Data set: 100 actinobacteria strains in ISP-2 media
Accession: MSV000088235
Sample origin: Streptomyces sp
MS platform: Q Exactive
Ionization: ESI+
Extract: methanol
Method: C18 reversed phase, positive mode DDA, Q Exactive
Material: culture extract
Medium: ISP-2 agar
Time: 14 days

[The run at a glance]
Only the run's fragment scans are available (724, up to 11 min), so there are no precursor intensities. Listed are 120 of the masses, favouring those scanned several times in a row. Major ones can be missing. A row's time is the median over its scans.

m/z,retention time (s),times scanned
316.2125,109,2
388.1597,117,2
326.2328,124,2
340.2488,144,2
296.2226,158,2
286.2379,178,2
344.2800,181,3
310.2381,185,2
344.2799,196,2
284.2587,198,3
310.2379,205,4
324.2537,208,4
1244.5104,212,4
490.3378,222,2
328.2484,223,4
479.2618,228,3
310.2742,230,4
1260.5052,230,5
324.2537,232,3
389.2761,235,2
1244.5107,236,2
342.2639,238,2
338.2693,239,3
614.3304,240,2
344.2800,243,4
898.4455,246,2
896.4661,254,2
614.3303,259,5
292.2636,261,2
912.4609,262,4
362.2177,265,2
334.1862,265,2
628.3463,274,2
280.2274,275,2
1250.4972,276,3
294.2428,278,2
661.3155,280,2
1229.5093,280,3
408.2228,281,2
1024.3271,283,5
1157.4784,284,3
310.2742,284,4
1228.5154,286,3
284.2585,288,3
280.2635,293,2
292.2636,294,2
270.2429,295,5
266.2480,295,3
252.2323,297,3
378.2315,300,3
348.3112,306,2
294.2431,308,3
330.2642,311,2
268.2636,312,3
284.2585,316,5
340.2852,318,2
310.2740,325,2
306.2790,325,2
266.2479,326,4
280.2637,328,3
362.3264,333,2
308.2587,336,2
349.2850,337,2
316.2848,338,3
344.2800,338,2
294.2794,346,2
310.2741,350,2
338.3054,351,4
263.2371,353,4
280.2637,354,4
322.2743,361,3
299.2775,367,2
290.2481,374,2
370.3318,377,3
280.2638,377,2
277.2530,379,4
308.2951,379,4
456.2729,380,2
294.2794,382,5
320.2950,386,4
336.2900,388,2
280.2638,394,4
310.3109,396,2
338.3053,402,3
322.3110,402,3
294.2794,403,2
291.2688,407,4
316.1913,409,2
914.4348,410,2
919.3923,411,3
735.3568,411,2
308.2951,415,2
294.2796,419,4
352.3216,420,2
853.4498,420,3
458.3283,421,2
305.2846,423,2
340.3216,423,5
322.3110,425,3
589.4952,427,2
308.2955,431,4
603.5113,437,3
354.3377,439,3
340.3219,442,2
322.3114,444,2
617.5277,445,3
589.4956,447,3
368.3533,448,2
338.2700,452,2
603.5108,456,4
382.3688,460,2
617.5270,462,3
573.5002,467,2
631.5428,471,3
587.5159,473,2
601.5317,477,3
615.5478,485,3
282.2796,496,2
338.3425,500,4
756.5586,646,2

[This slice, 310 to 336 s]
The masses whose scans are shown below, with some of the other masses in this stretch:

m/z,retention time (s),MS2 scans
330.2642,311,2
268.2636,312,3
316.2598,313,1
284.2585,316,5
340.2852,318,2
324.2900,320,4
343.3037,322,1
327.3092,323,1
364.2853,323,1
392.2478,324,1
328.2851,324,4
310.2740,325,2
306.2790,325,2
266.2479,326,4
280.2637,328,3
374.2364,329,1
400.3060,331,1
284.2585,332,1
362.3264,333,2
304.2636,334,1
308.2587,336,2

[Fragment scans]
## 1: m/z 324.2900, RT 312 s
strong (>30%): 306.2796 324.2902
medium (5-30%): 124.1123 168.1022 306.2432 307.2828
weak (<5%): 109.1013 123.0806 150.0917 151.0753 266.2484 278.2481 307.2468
Ion formula C20H38NO2+; adduct and structure open. Confidence 1.00.
Peak assignments:
  109.1013 C8H13+
  123.0806 C8H11O+
  124.1123 C8H14N+
  150.0917 C9H12NO+
  151.0753 C9H11O2+
  168.1022 C9H14NO2+
  266.2484 C17H32NO+
  278.2481 C18H32NO+
  306.2796 C20H36NO+
  324.2902 C20H38NO2+ (precursor)

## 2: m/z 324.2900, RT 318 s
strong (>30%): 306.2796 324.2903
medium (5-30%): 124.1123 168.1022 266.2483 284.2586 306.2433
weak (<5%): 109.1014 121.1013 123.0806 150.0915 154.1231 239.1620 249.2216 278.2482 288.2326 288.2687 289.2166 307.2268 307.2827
Ion formula C20H38NO2+; adduct and structure open. Confidence 1.00.
Peak assignments:
  109.1014 C8H13+
  121.1013 C9H13+
  123.0806 C8H11O+
  124.1123 C8H14N+
  150.0915 C9H12NO+
  154.1231 C9H16NO+
  168.1022 C9H14NO2+
  249.2216 C17H29O+
  266.2483 C17H32NO+
  278.2482 C18H32NO+
  284.2586 C17H34NO2+
  288.2687 C20H34N+
  306.2796 C20H36NO+
  324.2903 C20H38NO2+ (precursor)

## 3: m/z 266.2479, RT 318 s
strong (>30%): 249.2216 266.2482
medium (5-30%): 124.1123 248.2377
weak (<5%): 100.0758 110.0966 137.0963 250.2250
Ion formula C17H32NO+; adduct and structure open. Confidence 0.99.
Peak assignments:
  100.0758 C5H10NO+
  110.0966 C7H12N+
  124.1123 C8H14N+
  137.0963 C9H13O+
  248.2377 C17H30N+
  249.2216 C17H29O+
  266.2482 C17H32NO+ (precursor)

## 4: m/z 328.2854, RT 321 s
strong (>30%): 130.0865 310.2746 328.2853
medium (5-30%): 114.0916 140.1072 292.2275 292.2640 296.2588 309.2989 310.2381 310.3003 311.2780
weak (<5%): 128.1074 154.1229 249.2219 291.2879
C19H38NO3+; most likely C19H37NO3 as [M+H]+. No structure assigned. Confidence 0.71.
Peak assignments:
  114.0916 C6H12NO+
  128.1074 C7H14NO+
  130.0865 C6H12NO2+
  140.1072 C8H14NO+
  154.1229 C9H16NO+
  249.2219 C17H29O+
  292.2640 C19H34NO+
  296.2588 C18H34NO2+
  310.2746 C19H36NO2+
  328.2853 C19H38NO3+ (precursor)

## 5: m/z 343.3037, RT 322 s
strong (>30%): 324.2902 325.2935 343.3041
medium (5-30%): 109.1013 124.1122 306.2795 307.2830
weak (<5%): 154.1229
C20H40NO3+; most likely C20H39NO3 as [M+H]+. No structure assigned. The selected precursor is its M+1 isotope peak. Confidence 0.85.

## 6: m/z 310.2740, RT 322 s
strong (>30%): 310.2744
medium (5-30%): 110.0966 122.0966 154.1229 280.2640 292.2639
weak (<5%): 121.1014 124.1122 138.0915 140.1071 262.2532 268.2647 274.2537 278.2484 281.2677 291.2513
Ion formula C19H36NO2+; adduct and structure open. Confidence 1.00.
Peak assignments:
  110.0966 C7H12N+
  121.1014 C9H13+
  122.0966 C8H12N+
  124.1122 C8H14N+
  138.0915 C8H12NO+
  140.1071 C8H14NO+
  154.1229 C9H16NO+
  262.2532 C18H32N+
  268.2647 C17H34NO+
  274.2537 C19H32N+
  278.2484 C18H32NO+
  280.2640 C18H34NO+
  292.2639 C19H34NO+
  310.2744 C19H36NO2+ (precursor)

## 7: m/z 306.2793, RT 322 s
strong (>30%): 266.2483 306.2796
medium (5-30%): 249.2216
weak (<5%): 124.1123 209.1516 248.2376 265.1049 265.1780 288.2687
Ion formula C20H36NO+; adduct and structure open. Confidence 1.00.
Peak assignments:
  124.1123 C8H14N+
  248.2376 C17H30N+
  249.2216 C17H29O+
  266.2483 C17H32NO+
  288.2687 C20H34N+
  306.2796 C20H36NO+ (precursor)

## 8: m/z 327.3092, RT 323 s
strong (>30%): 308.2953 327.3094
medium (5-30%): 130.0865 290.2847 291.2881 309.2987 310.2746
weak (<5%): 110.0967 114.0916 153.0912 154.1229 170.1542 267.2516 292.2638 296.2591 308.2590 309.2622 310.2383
Precursor loses H2O to 309.2987, 2 H2O to 291.2881. Small ions: 114.0916 C6H12NO+, 110.0967 C7H12N+.

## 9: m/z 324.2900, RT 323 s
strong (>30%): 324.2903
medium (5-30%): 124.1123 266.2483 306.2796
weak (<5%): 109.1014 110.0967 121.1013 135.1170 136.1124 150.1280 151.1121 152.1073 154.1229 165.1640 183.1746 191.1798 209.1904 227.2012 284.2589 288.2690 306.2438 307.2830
Ion formula C20H38NO2+; adduct and structure open. Confidence 1.00.
Peak assignments:
  109.1014 C8H13+
  110.0967 C7H12N+
  121.1013 C9H13+
  124.1123 C8H14N+
  135.1170 C10H15+
  136.1124 C9H14N+
  150.1280 C10H16N+
  151.1121 C10H15O+
  152.1073 C9H14NO+
  154.1229 C9H16NO+
  165.1640 C12H21+
  183.1746 C12H23O+
  191.1798 C14H23+
  209.1904 C14H25O+
  227.2012 C14H27O2+
  266.2483 C17H32NO+
  284.2589 C17H34NO2+
  288.2690 C20H34N+
  306.2796 C20H36NO+
  324.2903 C20H38NO2+ (precursor)

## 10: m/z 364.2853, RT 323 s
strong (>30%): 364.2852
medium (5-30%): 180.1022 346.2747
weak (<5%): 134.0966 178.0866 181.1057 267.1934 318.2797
Ion formula C22H38NO3+; adduct and structure open. Confidence 0.97.
Peak assignments:
  134.0966 C9H12N+
  178.0866 C10H12NO2+
  180.1022 C10H14NO2+
  318.2797 C21H36NO+
  346.2747 C22H36NO2+
  364.2852 C22H38NO3+ (precursor)

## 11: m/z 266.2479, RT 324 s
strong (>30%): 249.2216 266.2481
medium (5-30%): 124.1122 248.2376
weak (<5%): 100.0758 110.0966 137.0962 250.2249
Ion formula C17H32NO+; adduct and structure open. Confidence 0.99.
Peak assignments:
  100.0758 C5H10NO+
  110.0966 C7H12N+
  124.1122 C8H14N+
  137.0962 C9H13O+
  248.2376 C17H30N+
  249.2216 C17H29O+
  266.2481 C17H32NO+ (precursor)

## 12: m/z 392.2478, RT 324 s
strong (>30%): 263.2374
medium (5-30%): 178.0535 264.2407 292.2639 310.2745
Ranked ion formulas (unconfirmed): C19H38NO5S+, score 0.21.

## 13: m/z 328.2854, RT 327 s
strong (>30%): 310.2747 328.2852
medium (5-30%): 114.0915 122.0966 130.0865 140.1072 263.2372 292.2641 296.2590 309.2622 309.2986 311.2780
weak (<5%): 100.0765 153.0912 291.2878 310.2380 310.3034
C19H38NO3+; most likely C19H37NO3 as [M+H]+. No structure assigned. Confidence 0.72.
Peak assignments:
  100.0765 C5H10NO+
  114.0915 C6H12NO+
  122.0966 C8H12N+
  130.0865 C6H12NO2+
  140.1072 C8H14NO+
  153.0912 C9H13O2+
  263.2372 C18H31O+
  292.2641 C19H34NO+
  296.2590 C18H34NO2+
  310.2747 C19H36NO2+
  328.2852 C19H38NO3+ (precursor)

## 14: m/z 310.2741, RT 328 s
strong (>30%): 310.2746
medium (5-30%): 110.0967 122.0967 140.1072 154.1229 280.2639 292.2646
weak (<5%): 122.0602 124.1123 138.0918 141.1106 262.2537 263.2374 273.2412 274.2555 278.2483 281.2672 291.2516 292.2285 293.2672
Ion formula C19H36NO2+; adduct and structure open. Confidence 1.00.
Peak assignments:
  110.0967 C7H12N+
  122.0602 C7H8NO+
  122.0967 C8H12N+
  124.1123 C8H14N+
  138.0918 C8H12NO+
  140.1072 C8H14NO+
  154.1229 C9H16NO+
  262.2537 C18H32N+
  263.2374 C18H31O+
  278.2483 C18H32NO+
  280.2639 C18H34NO+
  292.2646 C19H34NO+
  310.2746 C19H36NO2+ (precursor)

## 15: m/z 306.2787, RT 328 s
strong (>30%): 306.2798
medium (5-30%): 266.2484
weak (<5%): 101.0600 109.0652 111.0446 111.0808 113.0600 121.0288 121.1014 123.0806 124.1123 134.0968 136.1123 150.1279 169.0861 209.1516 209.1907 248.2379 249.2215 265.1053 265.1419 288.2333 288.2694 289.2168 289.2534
Ion formula C20H36NO+; adduct and structure open. Confidence 1.00.
Peak assignments:
  109.0652 C7H9O+
  111.0808 C7H11O+
  121.1014 C9H13+
  123.0806 C8H11O+
  124.1123 C8H14N+
  134.0968 C9H12N+
  136.1123 C9H14N+
  150.1279 C10H16N+
  209.1907 C14H25O+
  248.2379 C17H30N+
  249.2215 C17H29O+
  266.2484 C17H32NO+
  288.2694 C20H34N+
  289.2534 C20H33O+
  306.2798 C20H36NO+ (precursor)

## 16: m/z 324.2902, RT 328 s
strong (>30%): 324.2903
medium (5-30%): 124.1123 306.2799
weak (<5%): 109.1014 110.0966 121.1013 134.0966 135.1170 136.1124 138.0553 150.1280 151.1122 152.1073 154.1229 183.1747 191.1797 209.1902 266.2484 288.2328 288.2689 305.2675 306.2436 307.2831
Ion formula C20H38NO2+; adduct and structure open. Confidence 1.00.
Peak assignments:
  109.1014 C8H13+
  110.0966 C7H12N+
  121.1013 C9H13+
  124.1123 C8H14N+
  134.0966 C9H12N+
  135.1170 C10H15+
  136.1124 C9H14N+
  150.1280 C10H16N+
  151.1122 C10H15O+
  152.1073 C9H14NO+
  154.1229 C9H16NO+
  183.1747 C12H23O+
  191.1797 C14H23+
  209.1902 C14H25O+
  266.2484 C17H32NO+
  288.2689 C20H34N+
  306.2799 C20H36NO+
  324.2903 C20H38NO2+ (precursor)

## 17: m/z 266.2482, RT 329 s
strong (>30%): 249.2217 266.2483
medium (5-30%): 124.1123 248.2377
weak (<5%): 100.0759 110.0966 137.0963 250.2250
Ion formula C17H32NO+; adduct and structure open. Confidence 0.99.
Peak assignments:
  100.0759 C5H10NO+
  110.0966 C7H12N+
  124.1123 C8H14N+
  137.0963 C9H13O+
  248.2377 C17H30N+
  249.2217 C17H29O+
  266.2483 C17H32NO+ (precursor)

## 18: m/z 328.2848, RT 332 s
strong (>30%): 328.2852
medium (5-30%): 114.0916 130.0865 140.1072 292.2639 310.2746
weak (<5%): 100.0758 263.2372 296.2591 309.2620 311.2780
C19H38NO3+; most likely C19H37NO3 as [M+H]+. No structure assigned. Confidence 0.73.
Peak assignments:
  100.0758 C5H10NO+
  114.0916 C6H12NO+
  130.0865 C6H12NO2+
  140.1072 C8H14NO+
  263.2372 C18H31O+
  292.2639 C19H34NO+
  296.2591 C18H34NO2+
  310.2746 C19H36NO2+
  328.2852 C19H38NO3+ (precursor)

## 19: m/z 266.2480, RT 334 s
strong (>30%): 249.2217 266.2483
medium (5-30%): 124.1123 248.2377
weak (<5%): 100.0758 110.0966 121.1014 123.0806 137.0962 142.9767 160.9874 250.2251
Ion formula C17H32NO+; adduct and structure open. Confidence 0.99.
Peak assignments:
  100.0758 C5H10NO+
  110.0966 C7H12N+
  121.1014 C9H13+
  123.0806 C8H11O+
  124.1123 C8H14N+
  137.0962 C9H13O+
  248.2377 C17H30N+
  249.2217 C17H29O+
  266.2483 C17H32NO+ (precursor)

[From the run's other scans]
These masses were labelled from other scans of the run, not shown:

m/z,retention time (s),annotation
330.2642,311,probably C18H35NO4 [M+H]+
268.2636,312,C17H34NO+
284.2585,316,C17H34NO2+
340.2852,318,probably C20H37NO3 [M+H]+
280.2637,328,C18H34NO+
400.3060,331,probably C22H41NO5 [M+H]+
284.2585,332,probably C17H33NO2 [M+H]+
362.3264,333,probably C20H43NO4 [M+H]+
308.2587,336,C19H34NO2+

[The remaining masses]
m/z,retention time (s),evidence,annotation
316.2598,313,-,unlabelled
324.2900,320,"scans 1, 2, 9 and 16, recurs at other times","C20H38NO2+ (perhaps background, or a peak's tail)"
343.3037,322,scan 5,perhaps an isotope peak of C20H40NO3+
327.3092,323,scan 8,unlabelled
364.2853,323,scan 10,C22H38NO3+
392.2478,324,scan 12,unlabelled
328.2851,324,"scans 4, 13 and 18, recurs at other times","probably C19H37NO3 [M+H]+ (perhaps background, or a peak's tail)"
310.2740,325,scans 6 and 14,C19H36NO2+
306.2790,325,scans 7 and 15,C20H36NO+
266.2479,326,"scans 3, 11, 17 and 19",C17H32NO+
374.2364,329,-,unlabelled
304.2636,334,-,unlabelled